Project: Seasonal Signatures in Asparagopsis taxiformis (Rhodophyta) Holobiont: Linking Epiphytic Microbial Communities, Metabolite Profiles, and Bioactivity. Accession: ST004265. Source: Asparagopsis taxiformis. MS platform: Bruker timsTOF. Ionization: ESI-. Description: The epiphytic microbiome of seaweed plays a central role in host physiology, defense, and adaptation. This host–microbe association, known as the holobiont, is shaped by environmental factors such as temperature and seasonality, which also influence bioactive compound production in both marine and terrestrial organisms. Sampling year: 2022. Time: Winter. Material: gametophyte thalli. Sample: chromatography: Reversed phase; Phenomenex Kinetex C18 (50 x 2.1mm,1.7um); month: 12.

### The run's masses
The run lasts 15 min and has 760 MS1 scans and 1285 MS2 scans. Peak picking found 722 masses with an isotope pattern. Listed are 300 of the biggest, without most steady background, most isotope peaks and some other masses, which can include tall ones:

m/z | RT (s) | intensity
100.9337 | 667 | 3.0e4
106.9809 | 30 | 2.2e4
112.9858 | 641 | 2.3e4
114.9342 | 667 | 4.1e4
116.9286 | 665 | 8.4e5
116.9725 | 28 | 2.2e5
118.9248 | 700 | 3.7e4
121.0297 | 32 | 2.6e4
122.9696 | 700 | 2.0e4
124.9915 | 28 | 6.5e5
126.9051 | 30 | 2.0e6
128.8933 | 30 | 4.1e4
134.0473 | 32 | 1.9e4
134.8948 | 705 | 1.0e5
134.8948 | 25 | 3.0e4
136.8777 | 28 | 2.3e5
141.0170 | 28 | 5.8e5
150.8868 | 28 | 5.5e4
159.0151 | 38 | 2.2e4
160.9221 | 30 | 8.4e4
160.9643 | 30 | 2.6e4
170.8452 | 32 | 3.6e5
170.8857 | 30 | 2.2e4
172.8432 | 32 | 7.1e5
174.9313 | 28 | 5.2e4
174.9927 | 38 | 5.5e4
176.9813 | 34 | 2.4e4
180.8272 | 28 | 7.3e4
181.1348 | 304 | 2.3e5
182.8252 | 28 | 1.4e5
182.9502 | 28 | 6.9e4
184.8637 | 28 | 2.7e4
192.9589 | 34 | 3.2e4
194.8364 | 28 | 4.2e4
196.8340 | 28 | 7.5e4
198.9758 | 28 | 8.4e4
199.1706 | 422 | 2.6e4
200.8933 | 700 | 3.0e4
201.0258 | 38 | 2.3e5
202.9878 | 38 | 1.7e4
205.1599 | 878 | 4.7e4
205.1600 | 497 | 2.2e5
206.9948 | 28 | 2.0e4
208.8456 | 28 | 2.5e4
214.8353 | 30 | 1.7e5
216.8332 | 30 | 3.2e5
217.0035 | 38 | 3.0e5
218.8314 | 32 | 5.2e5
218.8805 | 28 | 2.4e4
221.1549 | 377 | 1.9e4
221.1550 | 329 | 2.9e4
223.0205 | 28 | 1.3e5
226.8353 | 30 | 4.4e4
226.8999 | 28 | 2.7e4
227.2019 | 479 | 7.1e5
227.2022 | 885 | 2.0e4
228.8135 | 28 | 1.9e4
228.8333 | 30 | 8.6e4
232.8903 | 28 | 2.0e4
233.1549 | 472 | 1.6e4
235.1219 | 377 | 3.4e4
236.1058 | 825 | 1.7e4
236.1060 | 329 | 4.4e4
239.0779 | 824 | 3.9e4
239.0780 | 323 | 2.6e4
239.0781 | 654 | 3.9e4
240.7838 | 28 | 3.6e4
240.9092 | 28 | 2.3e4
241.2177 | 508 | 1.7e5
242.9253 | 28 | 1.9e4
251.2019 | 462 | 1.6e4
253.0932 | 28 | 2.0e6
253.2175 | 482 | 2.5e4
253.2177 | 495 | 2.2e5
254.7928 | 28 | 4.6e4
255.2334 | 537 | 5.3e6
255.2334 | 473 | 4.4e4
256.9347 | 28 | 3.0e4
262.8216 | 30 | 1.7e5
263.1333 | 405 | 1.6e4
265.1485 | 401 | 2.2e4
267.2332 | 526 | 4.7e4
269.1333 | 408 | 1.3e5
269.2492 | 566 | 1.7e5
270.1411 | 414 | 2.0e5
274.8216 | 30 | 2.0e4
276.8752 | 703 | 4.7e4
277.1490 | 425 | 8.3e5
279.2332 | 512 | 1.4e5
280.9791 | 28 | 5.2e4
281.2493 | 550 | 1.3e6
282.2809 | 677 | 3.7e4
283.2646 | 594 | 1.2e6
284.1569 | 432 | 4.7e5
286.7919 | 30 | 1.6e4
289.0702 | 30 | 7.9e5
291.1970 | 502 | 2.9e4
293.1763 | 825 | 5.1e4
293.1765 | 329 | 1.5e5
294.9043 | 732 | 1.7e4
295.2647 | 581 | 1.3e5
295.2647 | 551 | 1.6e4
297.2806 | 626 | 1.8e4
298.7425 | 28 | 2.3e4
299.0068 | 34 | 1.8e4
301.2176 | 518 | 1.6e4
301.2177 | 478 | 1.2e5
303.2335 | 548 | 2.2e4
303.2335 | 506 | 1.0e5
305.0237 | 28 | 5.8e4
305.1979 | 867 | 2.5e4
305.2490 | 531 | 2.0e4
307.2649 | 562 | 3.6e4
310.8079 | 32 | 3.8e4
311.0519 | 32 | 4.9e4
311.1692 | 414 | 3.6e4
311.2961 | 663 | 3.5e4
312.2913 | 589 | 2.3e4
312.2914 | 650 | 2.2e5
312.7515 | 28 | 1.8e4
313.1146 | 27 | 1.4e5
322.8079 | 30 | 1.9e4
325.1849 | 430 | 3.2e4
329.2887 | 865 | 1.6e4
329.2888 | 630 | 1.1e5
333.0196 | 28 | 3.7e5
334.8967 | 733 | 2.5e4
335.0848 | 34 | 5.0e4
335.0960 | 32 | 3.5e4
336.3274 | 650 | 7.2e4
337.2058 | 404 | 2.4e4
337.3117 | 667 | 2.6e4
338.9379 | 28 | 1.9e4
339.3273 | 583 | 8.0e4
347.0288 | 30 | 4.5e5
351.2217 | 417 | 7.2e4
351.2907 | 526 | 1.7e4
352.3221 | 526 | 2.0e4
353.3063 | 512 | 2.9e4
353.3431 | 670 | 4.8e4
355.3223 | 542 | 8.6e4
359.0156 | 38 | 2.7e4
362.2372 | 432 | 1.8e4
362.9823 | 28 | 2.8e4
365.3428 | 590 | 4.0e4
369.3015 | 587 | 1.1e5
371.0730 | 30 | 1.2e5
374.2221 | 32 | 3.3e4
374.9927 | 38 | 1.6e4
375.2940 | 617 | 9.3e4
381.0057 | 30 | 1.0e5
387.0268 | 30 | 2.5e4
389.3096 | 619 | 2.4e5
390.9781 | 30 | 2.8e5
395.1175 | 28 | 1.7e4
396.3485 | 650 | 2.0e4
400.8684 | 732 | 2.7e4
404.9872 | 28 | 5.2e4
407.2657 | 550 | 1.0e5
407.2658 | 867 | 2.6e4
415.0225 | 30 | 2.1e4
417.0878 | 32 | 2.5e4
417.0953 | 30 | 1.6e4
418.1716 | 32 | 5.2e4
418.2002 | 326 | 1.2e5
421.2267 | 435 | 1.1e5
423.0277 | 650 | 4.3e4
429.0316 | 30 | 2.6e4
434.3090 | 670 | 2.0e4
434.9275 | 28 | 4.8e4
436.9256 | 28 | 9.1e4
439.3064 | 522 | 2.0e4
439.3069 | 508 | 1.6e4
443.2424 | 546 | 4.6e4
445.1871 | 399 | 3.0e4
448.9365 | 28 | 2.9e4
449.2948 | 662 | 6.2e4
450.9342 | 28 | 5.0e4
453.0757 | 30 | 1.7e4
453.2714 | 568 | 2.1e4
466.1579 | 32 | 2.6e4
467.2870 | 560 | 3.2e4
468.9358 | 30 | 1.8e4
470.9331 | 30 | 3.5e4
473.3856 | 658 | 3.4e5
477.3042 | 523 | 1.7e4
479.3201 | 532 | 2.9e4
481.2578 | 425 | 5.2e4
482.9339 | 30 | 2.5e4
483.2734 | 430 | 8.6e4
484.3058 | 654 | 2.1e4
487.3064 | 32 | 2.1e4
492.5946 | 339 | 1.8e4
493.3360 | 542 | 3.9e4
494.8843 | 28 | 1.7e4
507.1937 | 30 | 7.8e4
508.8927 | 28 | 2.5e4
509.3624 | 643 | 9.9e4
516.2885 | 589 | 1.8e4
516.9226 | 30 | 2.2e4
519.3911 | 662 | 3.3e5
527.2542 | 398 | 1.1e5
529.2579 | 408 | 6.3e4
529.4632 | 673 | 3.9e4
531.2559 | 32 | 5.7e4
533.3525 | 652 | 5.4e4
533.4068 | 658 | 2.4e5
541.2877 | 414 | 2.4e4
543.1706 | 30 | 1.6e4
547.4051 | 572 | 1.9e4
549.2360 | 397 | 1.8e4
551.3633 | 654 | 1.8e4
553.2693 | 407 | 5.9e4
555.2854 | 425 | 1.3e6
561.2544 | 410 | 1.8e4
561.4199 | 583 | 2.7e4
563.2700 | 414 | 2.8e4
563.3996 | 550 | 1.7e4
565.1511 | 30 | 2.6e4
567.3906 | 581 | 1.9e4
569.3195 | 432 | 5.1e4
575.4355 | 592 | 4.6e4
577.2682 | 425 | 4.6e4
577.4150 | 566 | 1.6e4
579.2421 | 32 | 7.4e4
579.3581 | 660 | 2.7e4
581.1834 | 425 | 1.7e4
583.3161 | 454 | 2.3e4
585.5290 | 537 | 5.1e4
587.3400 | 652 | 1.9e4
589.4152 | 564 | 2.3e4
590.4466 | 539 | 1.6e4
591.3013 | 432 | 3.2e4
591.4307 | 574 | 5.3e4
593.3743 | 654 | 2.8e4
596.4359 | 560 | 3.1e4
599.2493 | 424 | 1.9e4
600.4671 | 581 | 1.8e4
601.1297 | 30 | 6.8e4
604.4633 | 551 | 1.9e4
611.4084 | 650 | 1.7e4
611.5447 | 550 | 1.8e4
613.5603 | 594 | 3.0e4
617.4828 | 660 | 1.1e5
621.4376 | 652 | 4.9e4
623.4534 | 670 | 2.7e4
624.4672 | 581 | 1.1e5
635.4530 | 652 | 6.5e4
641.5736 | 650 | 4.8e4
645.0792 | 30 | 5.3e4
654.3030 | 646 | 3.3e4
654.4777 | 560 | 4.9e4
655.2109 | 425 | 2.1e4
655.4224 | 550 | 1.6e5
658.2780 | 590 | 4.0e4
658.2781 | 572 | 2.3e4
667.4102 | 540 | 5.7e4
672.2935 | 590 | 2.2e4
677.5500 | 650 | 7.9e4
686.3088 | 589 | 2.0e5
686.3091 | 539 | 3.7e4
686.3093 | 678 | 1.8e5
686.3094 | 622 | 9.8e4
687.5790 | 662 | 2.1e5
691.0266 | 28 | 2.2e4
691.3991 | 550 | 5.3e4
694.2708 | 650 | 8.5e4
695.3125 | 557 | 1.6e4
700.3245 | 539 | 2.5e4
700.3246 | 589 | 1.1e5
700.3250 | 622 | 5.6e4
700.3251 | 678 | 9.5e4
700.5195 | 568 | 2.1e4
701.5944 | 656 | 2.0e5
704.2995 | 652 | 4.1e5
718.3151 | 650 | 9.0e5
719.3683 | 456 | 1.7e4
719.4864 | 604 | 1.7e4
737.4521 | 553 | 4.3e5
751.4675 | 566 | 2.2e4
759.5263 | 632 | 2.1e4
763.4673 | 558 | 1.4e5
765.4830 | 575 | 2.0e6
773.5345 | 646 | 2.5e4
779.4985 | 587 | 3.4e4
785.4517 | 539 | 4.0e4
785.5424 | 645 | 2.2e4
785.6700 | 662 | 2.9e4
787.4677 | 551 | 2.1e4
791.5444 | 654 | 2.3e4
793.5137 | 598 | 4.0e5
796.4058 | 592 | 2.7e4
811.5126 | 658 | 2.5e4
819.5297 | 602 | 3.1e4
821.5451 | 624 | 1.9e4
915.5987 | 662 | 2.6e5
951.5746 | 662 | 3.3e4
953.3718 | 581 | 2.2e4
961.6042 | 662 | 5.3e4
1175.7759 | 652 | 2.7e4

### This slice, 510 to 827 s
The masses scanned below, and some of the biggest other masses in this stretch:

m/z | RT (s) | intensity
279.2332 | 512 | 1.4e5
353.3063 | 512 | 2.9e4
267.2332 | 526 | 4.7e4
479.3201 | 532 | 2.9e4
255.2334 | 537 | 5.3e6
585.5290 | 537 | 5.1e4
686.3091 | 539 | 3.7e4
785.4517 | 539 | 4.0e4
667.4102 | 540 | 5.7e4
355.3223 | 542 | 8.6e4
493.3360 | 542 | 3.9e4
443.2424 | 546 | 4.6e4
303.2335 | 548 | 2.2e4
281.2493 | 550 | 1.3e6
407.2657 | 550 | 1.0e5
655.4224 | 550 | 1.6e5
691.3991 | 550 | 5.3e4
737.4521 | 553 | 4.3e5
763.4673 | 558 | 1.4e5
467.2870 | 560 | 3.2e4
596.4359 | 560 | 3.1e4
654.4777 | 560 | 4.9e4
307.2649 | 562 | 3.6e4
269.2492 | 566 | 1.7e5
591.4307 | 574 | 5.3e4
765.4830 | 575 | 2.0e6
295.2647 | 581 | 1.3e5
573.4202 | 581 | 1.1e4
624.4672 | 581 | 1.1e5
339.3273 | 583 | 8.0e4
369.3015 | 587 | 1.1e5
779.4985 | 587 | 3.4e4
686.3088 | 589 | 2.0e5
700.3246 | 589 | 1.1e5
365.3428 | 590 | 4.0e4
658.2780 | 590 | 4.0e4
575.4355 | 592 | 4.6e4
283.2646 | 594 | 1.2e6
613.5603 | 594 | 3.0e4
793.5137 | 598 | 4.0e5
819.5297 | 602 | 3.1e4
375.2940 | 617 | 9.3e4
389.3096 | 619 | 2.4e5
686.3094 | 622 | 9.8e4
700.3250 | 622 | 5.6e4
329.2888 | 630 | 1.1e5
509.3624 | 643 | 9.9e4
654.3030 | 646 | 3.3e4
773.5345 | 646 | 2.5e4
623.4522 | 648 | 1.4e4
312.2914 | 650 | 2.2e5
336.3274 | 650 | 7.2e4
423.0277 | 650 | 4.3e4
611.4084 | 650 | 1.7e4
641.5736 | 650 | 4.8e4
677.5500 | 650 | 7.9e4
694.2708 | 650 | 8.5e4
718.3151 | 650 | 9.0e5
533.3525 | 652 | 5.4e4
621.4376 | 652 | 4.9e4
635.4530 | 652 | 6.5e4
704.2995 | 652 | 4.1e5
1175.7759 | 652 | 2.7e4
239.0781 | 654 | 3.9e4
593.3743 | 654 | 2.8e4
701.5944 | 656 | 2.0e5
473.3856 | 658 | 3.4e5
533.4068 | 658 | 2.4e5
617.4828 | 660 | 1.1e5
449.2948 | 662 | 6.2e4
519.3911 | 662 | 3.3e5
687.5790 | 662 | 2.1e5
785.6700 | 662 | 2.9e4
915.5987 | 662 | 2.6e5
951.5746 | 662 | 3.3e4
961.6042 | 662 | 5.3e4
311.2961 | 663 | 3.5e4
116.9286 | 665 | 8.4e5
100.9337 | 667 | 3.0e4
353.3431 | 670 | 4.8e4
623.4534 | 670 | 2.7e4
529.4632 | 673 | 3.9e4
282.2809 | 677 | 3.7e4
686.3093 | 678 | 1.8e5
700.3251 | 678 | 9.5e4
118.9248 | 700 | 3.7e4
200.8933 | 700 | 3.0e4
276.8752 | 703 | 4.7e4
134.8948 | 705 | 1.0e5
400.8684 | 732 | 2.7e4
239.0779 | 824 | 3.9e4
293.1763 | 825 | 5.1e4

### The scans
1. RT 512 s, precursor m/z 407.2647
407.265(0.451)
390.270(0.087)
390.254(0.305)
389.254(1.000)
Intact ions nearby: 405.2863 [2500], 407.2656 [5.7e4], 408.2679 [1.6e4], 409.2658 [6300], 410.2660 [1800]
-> Ion formula probably C24H39O3S-. This scan alone may not settle the call.

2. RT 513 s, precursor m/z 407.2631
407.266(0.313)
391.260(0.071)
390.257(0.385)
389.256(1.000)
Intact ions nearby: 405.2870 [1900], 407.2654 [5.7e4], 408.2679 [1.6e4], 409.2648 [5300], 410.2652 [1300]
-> Ion formula probably C24H39O3S-. This scan alone may not settle the call.

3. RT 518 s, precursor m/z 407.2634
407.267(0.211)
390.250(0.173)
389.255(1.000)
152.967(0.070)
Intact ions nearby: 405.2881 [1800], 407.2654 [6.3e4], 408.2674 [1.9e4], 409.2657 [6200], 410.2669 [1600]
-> Ion formula probably C20H39O8-. This scan alone may not settle the call.
Assigned peaks:
407.267 C20H39O8- (precursor)
389.255 C20H37O7- loss of H2O

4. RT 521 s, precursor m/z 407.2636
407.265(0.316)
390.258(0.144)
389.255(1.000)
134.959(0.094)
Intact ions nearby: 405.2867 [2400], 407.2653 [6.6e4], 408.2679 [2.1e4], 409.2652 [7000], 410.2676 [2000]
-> Ion formula probably C20H39O8-.
Assigned peaks:
407.265 C20H39O8- (precursor)
389.255 C20H37O7- loss of H2O

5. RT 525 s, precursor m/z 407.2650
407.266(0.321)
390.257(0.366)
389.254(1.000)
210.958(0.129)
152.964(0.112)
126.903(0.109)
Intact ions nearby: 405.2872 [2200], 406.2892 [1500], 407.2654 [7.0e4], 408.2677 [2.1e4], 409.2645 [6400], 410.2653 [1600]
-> Ion formula probably C20H39O8-. This scan alone may not settle the call.
Assigned peaks:
407.266 C20H39O8- (precursor)
389.254 C20H37O7- loss of H2O

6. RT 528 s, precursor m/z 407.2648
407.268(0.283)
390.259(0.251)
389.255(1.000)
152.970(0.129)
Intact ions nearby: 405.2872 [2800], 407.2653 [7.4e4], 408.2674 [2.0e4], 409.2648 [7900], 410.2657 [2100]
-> Ion formula probably C20H39O8-. This scan alone may not settle the call.
Assigned peaks:
407.268 C20H39O8- (precursor)
389.255 C20H37O7- loss of H2O

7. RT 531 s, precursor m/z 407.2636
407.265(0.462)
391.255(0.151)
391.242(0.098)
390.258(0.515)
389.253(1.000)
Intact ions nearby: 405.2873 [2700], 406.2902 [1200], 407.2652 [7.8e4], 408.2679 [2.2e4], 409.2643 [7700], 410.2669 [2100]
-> Ion formula probably C20H39O8-. This scan alone may not settle the call.
Assigned peaks:
407.265 C20H39O8- (precursor)
389.253 C20H37O7- loss of H2O

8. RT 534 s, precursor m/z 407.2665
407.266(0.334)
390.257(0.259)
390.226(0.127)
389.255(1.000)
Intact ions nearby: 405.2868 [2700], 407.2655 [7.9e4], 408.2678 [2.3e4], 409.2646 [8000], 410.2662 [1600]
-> Ion formula probably C20H39O8-. This scan alone may not settle the call.
Assigned peaks:
407.266 C20H39O8- (precursor)
389.255 C20H37O7- loss of H2O

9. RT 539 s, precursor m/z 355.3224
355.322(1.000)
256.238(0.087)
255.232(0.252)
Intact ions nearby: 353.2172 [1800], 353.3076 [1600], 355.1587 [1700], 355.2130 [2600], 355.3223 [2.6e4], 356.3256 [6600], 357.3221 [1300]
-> The ion is C22H43O3-. This scan alone may not settle the call.

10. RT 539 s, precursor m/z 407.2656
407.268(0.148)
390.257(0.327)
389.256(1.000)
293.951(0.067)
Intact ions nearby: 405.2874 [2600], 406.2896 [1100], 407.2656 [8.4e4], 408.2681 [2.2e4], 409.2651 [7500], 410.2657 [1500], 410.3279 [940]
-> The ion is C20H39O8-. This scan alone may not settle the call.
Assigned peaks:
407.268 C20H39O8- (precursor)
389.256 C20H37O7- loss of H2O

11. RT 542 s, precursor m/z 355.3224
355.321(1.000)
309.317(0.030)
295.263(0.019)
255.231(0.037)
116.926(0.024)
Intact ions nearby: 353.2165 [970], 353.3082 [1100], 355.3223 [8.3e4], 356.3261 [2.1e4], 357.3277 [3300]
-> Ion formula probably C22H43O3-. This scan alone may not settle the call.

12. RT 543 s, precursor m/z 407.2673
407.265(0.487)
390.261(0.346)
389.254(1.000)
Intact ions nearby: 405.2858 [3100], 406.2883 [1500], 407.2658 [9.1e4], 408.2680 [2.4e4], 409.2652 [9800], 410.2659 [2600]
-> The ion is C20H39O8-. This scan alone may not settle the call.
Assigned peaks:
407.265 C20H39O8- (precursor)
389.254 C20H37O7- loss of H2O

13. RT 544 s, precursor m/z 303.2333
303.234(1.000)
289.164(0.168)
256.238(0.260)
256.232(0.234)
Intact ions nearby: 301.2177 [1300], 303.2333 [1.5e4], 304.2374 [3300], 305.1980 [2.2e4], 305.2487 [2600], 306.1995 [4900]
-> Ion formula probably C20H31O2-. This scan alone may not settle the call.

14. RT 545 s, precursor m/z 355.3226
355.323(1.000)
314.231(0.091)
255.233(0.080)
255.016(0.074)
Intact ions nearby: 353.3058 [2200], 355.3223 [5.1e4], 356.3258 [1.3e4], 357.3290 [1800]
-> Ion formula probably C22H43O3-.

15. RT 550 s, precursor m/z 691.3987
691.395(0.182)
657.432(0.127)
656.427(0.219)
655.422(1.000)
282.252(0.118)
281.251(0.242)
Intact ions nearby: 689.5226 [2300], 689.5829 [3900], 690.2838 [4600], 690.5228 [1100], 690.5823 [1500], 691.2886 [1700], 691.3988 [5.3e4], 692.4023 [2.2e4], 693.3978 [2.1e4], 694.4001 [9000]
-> Likely formula C39H60O8 ([M+Cl]-, ion C39H60ClO8-). Another ion of the same compound would help confirm this.
Assigned peaks:
691.395 C39H60ClO8- (precursor)
655.422 C39H59O8- loss of HCl

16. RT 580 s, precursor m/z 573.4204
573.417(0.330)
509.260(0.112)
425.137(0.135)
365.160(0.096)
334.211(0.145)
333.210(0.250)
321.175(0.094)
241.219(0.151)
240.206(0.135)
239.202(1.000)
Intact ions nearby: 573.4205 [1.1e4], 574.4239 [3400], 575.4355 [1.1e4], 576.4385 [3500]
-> Tentative formulas, best first: C32H61O6S- 0.13. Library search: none.

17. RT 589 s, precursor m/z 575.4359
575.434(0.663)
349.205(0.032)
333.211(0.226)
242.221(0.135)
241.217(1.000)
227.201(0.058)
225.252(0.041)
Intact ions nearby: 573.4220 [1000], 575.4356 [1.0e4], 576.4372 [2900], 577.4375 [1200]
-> Tentative formulas, best first: C32H63O6S- 0.17. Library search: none.

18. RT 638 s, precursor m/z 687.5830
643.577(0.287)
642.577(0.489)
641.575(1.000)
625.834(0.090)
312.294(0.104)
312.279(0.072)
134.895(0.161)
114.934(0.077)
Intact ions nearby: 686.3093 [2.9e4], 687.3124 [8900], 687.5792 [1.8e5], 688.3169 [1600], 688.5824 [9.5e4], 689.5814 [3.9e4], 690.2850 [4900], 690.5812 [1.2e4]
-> Reads as inorganic or metal-containing ion.

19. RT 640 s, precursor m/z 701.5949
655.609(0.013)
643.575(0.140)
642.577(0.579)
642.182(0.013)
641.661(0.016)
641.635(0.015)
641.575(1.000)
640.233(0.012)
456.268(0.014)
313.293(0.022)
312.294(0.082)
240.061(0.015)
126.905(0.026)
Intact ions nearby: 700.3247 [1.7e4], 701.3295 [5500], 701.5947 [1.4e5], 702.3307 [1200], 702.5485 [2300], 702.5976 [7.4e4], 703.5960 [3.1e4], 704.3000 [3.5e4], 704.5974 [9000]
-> Ion formula probably C41H81O8-. Another ion of the same compound would help confirm this.
Assigned peaks:
641.575 C39H77O6- loss of C2H4O2

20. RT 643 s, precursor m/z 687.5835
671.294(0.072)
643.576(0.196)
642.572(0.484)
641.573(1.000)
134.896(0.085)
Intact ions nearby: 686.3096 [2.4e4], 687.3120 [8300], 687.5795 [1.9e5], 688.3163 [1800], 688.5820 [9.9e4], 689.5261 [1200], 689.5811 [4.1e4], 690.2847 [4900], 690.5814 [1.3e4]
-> Elutes with scan 19, and the two masses fit one molecule, C39H78O6, as [M+CH3COO]- there and [M+HCOO]- here. From this scan alone: Reads as inorganic or metal-containing ion.

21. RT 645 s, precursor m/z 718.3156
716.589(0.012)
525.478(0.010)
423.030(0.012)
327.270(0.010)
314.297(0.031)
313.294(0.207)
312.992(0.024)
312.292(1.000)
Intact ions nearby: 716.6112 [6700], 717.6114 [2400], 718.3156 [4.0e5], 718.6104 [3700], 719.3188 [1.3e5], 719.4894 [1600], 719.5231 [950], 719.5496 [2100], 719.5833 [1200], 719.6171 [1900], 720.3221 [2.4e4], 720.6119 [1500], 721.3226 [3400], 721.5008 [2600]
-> Tentative formulas, best first: C41H53NO4PS2- 0.08. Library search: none.

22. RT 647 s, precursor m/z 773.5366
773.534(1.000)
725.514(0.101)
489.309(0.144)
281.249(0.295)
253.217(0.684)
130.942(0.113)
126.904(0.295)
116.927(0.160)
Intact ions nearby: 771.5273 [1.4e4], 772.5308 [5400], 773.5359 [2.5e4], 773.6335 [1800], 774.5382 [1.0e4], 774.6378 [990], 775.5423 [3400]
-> Likely formula C42H79O10P ([M-H]-, ion C42H78O10P-).
Assigned peaks:
773.534 C42H78O10P- (precursor)
725.514 C41H74O8P- loss of CH4O2
281.249 C18H33O2-
253.217 C16H29O2-

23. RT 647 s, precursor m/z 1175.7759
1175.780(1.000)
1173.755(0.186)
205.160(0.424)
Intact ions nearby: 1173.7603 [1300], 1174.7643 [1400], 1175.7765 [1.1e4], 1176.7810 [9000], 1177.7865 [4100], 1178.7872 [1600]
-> Likely formula C73H108O12 ([M-H]-, ion C73H107O12-). This scan alone may not settle the call.
Assigned peaks:
1175.780 C73H107O12- (precursor)
205.160 C14H21O-

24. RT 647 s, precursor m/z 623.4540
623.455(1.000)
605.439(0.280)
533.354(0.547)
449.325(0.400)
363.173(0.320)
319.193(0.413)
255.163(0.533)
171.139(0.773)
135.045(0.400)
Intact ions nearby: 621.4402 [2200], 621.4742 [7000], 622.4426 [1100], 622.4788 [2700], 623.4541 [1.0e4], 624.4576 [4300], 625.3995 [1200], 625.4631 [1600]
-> Ion formula probably C36H63O8-. This scan alone may not settle the call.

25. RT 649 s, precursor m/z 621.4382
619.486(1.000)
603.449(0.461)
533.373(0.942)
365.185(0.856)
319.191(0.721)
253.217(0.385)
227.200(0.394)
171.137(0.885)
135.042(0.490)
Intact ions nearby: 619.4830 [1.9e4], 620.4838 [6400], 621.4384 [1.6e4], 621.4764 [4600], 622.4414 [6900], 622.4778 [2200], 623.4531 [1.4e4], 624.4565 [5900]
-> Ion formula probably C36H61O8-. This scan alone may not settle the call. Much of the strong signal is not assigned to this ion.

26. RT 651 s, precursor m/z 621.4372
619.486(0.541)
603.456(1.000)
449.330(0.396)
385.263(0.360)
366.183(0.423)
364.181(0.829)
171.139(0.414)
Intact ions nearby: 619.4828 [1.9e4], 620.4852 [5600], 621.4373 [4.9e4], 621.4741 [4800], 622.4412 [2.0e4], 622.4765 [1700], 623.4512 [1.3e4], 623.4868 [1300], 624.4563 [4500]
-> The ion is C36H61O8-. This scan alone may not settle the call. Much of the strong signal is not assigned to this ion.

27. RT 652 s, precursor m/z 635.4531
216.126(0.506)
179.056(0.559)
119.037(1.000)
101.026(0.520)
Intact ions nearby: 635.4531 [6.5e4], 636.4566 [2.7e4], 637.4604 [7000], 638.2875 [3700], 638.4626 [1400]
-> The ion is C37H63O8-. This scan alone may not settle the call. Much of the strong signal is not assigned to this ion.

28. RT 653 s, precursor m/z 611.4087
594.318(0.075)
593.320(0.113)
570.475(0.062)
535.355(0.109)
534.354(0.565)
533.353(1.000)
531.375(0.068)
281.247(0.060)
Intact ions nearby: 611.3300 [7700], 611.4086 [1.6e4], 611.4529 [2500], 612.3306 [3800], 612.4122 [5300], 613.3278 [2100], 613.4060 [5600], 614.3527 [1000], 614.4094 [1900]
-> Elutes with scan 27, and the two masses fit one molecule, C35H60O6, as [M+CH3COO]- there and [M+Cl]- here. The ion is then C35H60ClO6-.

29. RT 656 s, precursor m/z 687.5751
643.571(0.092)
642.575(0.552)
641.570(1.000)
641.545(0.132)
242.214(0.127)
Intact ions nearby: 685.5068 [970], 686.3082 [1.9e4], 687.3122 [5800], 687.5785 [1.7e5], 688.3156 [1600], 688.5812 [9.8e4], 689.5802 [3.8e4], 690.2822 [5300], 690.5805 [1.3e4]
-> This mass peaks at the same time as that of scan 19, and the two masses fit one molecule, C39H78O6, as [M+CH3COO]- there and [M+HCOO]- here. Without that clue: Reads as inorganic or metal-containing ion.

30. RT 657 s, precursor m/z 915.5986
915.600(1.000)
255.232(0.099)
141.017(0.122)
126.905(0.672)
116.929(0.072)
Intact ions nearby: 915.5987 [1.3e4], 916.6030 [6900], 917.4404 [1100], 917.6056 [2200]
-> Ion formula probably C56H83O10-. This scan alone may not settle the call.

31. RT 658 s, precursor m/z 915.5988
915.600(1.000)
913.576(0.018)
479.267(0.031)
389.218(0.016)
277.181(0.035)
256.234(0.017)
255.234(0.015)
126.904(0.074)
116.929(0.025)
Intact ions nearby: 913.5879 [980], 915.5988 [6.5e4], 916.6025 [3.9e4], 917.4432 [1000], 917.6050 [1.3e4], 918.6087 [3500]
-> Ion formula probably C56H83O10-.

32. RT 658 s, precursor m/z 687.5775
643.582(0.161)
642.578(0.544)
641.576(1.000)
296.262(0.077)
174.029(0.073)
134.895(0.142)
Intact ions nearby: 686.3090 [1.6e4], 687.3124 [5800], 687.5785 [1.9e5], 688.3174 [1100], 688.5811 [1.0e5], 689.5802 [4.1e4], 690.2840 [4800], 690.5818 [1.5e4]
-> This mass peaks at the same time as that of scan 19, and together they fit one molecule, C39H78O6, as [M+CH3COO]- there and [M+HCOO]- here. Without that clue: Reads as inorganic or metal-containing ion.

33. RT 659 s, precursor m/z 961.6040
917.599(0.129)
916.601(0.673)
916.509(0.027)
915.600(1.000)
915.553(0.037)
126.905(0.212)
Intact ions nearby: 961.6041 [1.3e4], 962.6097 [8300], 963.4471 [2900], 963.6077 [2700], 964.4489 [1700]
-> Comes out with scan 30, and the two masses fit one molecule, C56H84O10, as [M-H]- there and [M+HCOO]- here. From this scan alone: Ion formula probably C50H90O15P-.

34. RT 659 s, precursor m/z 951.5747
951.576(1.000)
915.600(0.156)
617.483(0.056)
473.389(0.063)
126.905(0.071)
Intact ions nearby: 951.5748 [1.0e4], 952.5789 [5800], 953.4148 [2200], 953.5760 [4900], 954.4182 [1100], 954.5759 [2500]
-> Elutes with scan 30, and the two masses fit one molecule, C56H84O10, as [M-H]- there and [M+Cl]- here. So this ion is probably C56H84ClO10-.

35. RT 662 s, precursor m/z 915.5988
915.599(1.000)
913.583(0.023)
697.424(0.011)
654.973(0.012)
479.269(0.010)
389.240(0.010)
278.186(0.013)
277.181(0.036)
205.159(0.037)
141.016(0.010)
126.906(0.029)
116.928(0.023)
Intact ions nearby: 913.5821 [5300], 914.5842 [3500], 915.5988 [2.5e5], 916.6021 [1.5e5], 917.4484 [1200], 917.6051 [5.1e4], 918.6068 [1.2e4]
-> Ion formula probably C56H83O10-.

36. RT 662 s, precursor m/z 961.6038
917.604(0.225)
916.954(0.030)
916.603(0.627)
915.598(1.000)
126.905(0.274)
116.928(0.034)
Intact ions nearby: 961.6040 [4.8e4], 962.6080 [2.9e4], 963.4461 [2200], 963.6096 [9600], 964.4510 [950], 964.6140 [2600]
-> Comes out with scan 30, and together they fit one molecule, C56H84O10, as [M-H]- there and [M+HCOO]- here. Going by this scan only: Ion formula probably C50H90O15P-.
Assigned peaks:
916.603 C49H89O13P-•
915.598 C49H88O13P- loss of CH2O2

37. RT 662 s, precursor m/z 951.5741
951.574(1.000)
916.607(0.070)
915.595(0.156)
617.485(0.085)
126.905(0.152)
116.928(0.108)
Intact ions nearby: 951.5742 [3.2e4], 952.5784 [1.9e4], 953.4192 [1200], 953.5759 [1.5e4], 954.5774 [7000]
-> Comes out with scan 30, and the two masses fit one molecule, C56H84O10, as [M-H]- there and [M+Cl]- here. So this ion is probably C56H84ClO10-.

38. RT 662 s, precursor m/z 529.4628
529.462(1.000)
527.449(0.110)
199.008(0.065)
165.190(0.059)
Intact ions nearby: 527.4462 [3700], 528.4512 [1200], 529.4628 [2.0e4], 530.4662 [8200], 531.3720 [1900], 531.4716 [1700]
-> Ion formula probably C35H61O3-.

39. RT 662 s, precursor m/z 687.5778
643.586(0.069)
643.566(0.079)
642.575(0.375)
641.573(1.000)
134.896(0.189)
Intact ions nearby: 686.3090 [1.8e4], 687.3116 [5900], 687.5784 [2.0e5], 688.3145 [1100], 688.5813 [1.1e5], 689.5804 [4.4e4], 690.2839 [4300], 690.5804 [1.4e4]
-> This mass peaks at the same time as that of scan 19, and the two masses fit one molecule, C39H78O6, as [M+CH3COO]- there and [M+HCOO]- here. Going by this scan only: Reads as inorganic or metal-containing ion.

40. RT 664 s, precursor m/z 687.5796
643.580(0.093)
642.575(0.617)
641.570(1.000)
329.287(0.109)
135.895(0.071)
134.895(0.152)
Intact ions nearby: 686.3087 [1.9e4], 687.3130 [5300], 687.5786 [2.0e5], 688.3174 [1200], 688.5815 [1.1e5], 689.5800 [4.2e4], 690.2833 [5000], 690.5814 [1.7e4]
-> This mass peaks at the same time as that of scan 19, and the two masses fit one molecule, C39H78O6, as [M+CH3COO]- there and [M+HCOO]- here. From this scan alone: Reads as inorganic or metal-containing ion.

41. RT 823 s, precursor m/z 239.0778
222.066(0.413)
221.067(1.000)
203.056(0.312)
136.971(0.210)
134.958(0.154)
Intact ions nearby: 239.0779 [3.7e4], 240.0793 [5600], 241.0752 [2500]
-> Likely formula C8H16O8 ([M-H]-, ion C8H15O8-). This scan alone may not settle the call.
Assigned peaks:
221.067 C8H13O7- loss of H2O
203.056 C8H11O6- loss of 2 H2O

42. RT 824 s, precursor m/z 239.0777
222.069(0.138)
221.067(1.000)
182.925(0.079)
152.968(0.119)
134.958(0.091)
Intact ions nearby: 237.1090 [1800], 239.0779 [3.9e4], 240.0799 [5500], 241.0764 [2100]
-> Ion formula probably C8H15O8-.
Assigned peaks:
221.067 C8H13O7- loss of H2O

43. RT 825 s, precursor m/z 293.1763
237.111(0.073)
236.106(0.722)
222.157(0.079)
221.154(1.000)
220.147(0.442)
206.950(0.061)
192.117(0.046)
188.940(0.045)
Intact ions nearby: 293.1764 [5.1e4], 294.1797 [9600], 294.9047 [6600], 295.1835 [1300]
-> Tentatively CC(C)(C)C1=CC(O)(CCC(=O)O)C=C(C(C)(C)C)C1=O or a related isomer (C17H26O4, [M-H]-).
Assigned peaks:
236.106 C13H16O4-•
221.154 C14H21O2- loss of C3H4O2
220.147 C14H20O2-•
Candidates for C17H26O4 [M-H]-, with the chance of each:
0.34 CC(C)(C)C1=CC(O)(CCC(=O)O)C=C(C(C)(C)C)C1=O
0.10 2-(3,5-ditert-butyl-4-hydroxyphenoxy)propanoic acid, CC(Oc1cc(C(C)(C)C)c(O)c(C(C)(C)C)c1)C(=O)O
0.56 other

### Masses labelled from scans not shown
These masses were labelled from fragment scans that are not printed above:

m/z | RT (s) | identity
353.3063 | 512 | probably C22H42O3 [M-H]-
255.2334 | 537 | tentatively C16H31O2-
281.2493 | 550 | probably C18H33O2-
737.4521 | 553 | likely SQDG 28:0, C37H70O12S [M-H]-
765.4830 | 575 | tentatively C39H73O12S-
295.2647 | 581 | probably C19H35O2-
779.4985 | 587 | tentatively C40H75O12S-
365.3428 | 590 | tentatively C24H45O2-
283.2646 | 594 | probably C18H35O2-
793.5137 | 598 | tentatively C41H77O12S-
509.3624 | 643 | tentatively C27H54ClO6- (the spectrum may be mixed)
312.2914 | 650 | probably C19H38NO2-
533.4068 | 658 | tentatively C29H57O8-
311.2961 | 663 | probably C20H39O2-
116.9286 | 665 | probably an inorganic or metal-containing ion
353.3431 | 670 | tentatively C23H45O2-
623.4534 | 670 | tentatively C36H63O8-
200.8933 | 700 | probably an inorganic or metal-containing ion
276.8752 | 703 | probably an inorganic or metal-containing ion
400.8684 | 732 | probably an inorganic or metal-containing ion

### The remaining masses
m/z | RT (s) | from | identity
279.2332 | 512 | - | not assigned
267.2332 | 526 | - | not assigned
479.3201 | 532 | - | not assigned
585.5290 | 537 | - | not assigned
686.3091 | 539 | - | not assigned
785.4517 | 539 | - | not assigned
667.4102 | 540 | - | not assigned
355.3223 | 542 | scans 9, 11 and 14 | probably C22H43O3-
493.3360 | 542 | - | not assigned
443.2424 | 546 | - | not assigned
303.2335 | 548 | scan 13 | tentatively C20H31O2-
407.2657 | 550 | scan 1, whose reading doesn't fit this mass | not assigned
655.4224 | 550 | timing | probably [M-H]- of the molecule that gives 691.3991 (C39H60O8)
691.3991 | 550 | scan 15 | probably C39H60O8 [M+Cl]-
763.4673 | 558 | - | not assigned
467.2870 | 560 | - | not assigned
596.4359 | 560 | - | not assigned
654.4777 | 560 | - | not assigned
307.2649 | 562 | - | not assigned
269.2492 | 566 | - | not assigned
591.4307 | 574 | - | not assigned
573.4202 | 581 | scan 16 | not assigned
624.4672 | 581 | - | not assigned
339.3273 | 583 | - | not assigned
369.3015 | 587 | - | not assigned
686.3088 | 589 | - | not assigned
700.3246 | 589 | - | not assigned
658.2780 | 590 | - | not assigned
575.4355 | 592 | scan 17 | not assigned
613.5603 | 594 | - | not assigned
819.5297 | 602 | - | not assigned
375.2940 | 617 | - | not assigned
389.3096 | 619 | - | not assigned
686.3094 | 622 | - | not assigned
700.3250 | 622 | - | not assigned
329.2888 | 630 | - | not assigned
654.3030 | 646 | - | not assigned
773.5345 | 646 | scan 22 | probably C42H79O10P [M-H]-
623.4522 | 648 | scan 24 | tentatively C36H63O8-
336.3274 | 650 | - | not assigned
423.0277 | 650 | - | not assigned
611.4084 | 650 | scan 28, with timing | probably [M+Cl]- of the molecule that gives 635.4530 (C35H60O6)
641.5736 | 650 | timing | probably [M-H]- of the molecule that gives 701.5944 (tentatively C39H78O6)
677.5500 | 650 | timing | probably [M+Cl]- of the molecule that gives 701.5944 (tentatively C39H78O6)
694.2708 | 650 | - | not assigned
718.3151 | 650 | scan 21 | not assigned
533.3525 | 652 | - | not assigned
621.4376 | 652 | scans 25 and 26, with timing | probably [M+HCOO]- of the molecule that gives 635.4530 (C35H60O6)
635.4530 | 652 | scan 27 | probably C37H63O8- (the spectrum may be mixed), which with 621.4376 and 611.4084 fits [M+CH3COO]- of C35H60O6
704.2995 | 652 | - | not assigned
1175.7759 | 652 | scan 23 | probably C73H108O12 [M-H]-
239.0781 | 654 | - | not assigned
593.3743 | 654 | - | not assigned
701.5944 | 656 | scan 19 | tentatively C41H81O8-, which with 641.5736, 687.5790 and 677.5500 fits [M+CH3COO]- of C39H78O6
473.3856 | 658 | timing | probably [M-H]- of the molecule that gives 533.4068 (tentatively C27H54O6)
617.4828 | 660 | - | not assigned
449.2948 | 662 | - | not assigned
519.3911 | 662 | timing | probably [M+HCOO]- of the molecule that gives 533.4068 (tentatively C27H54O6)
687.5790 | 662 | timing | probably [M+HCOO]- of the molecule that gives 701.5944 (tentatively C39H78O6)
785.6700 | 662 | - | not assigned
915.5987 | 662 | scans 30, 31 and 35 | tentatively C56H83O10-, which with 951.5746 fits [M-H]- of C56H84O10
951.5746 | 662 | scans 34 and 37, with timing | probably [M+Cl]- of the molecule that gives 915.5987 (tentatively C56H84O10)
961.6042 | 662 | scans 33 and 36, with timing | tentatively C50H90O15P-, though it may just be [M+HCOO]- of the molecule that gives 915.5987 (tentatively C56H84O10)
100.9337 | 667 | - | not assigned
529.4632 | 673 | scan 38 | tentatively C35H61O3-
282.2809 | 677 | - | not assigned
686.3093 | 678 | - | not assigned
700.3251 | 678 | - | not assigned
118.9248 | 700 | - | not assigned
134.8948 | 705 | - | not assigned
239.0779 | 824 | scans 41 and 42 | probably C8H16O8 [M-H]-
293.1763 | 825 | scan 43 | tentatively CC(C)(C)C1=CC(O)(CCC(=O)O)C=C(C(C)(C)C)C1=O or an isomer, C17H26O4 [M-H]-, usually a lab contaminant

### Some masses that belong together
- At 550 s, 2 masses probably come from one molecule, C39H60O8: 691.3991 [M+Cl]- and 655.4224 [M-H]-.
- At 652 s, 3 masses probably come from one molecule, C35H60O6: 635.4530 [M+CH3COO]-, 621.4376 [M+HCOO]- and 611.4084 [M+Cl]-.
- At 656 s, 4 masses probably come from one molecule, C39H78O6: 701.5944 [M+CH3COO]-, 641.5736 [M-H]-, 687.5790 [M+HCOO]- and 677.5500 [M+Cl]-.
- At 658 s, 3 masses probably come from one molecule, C27H54O6: 533.4068 [M+CH3COO]-, 473.3856 [M-H]- and 519.3911 [M+HCOO]-.
- At 662 s, 2 masses probably come from one molecule, C56H84O10: 915.5987 [M-H]- and 951.5746 [M+Cl]-.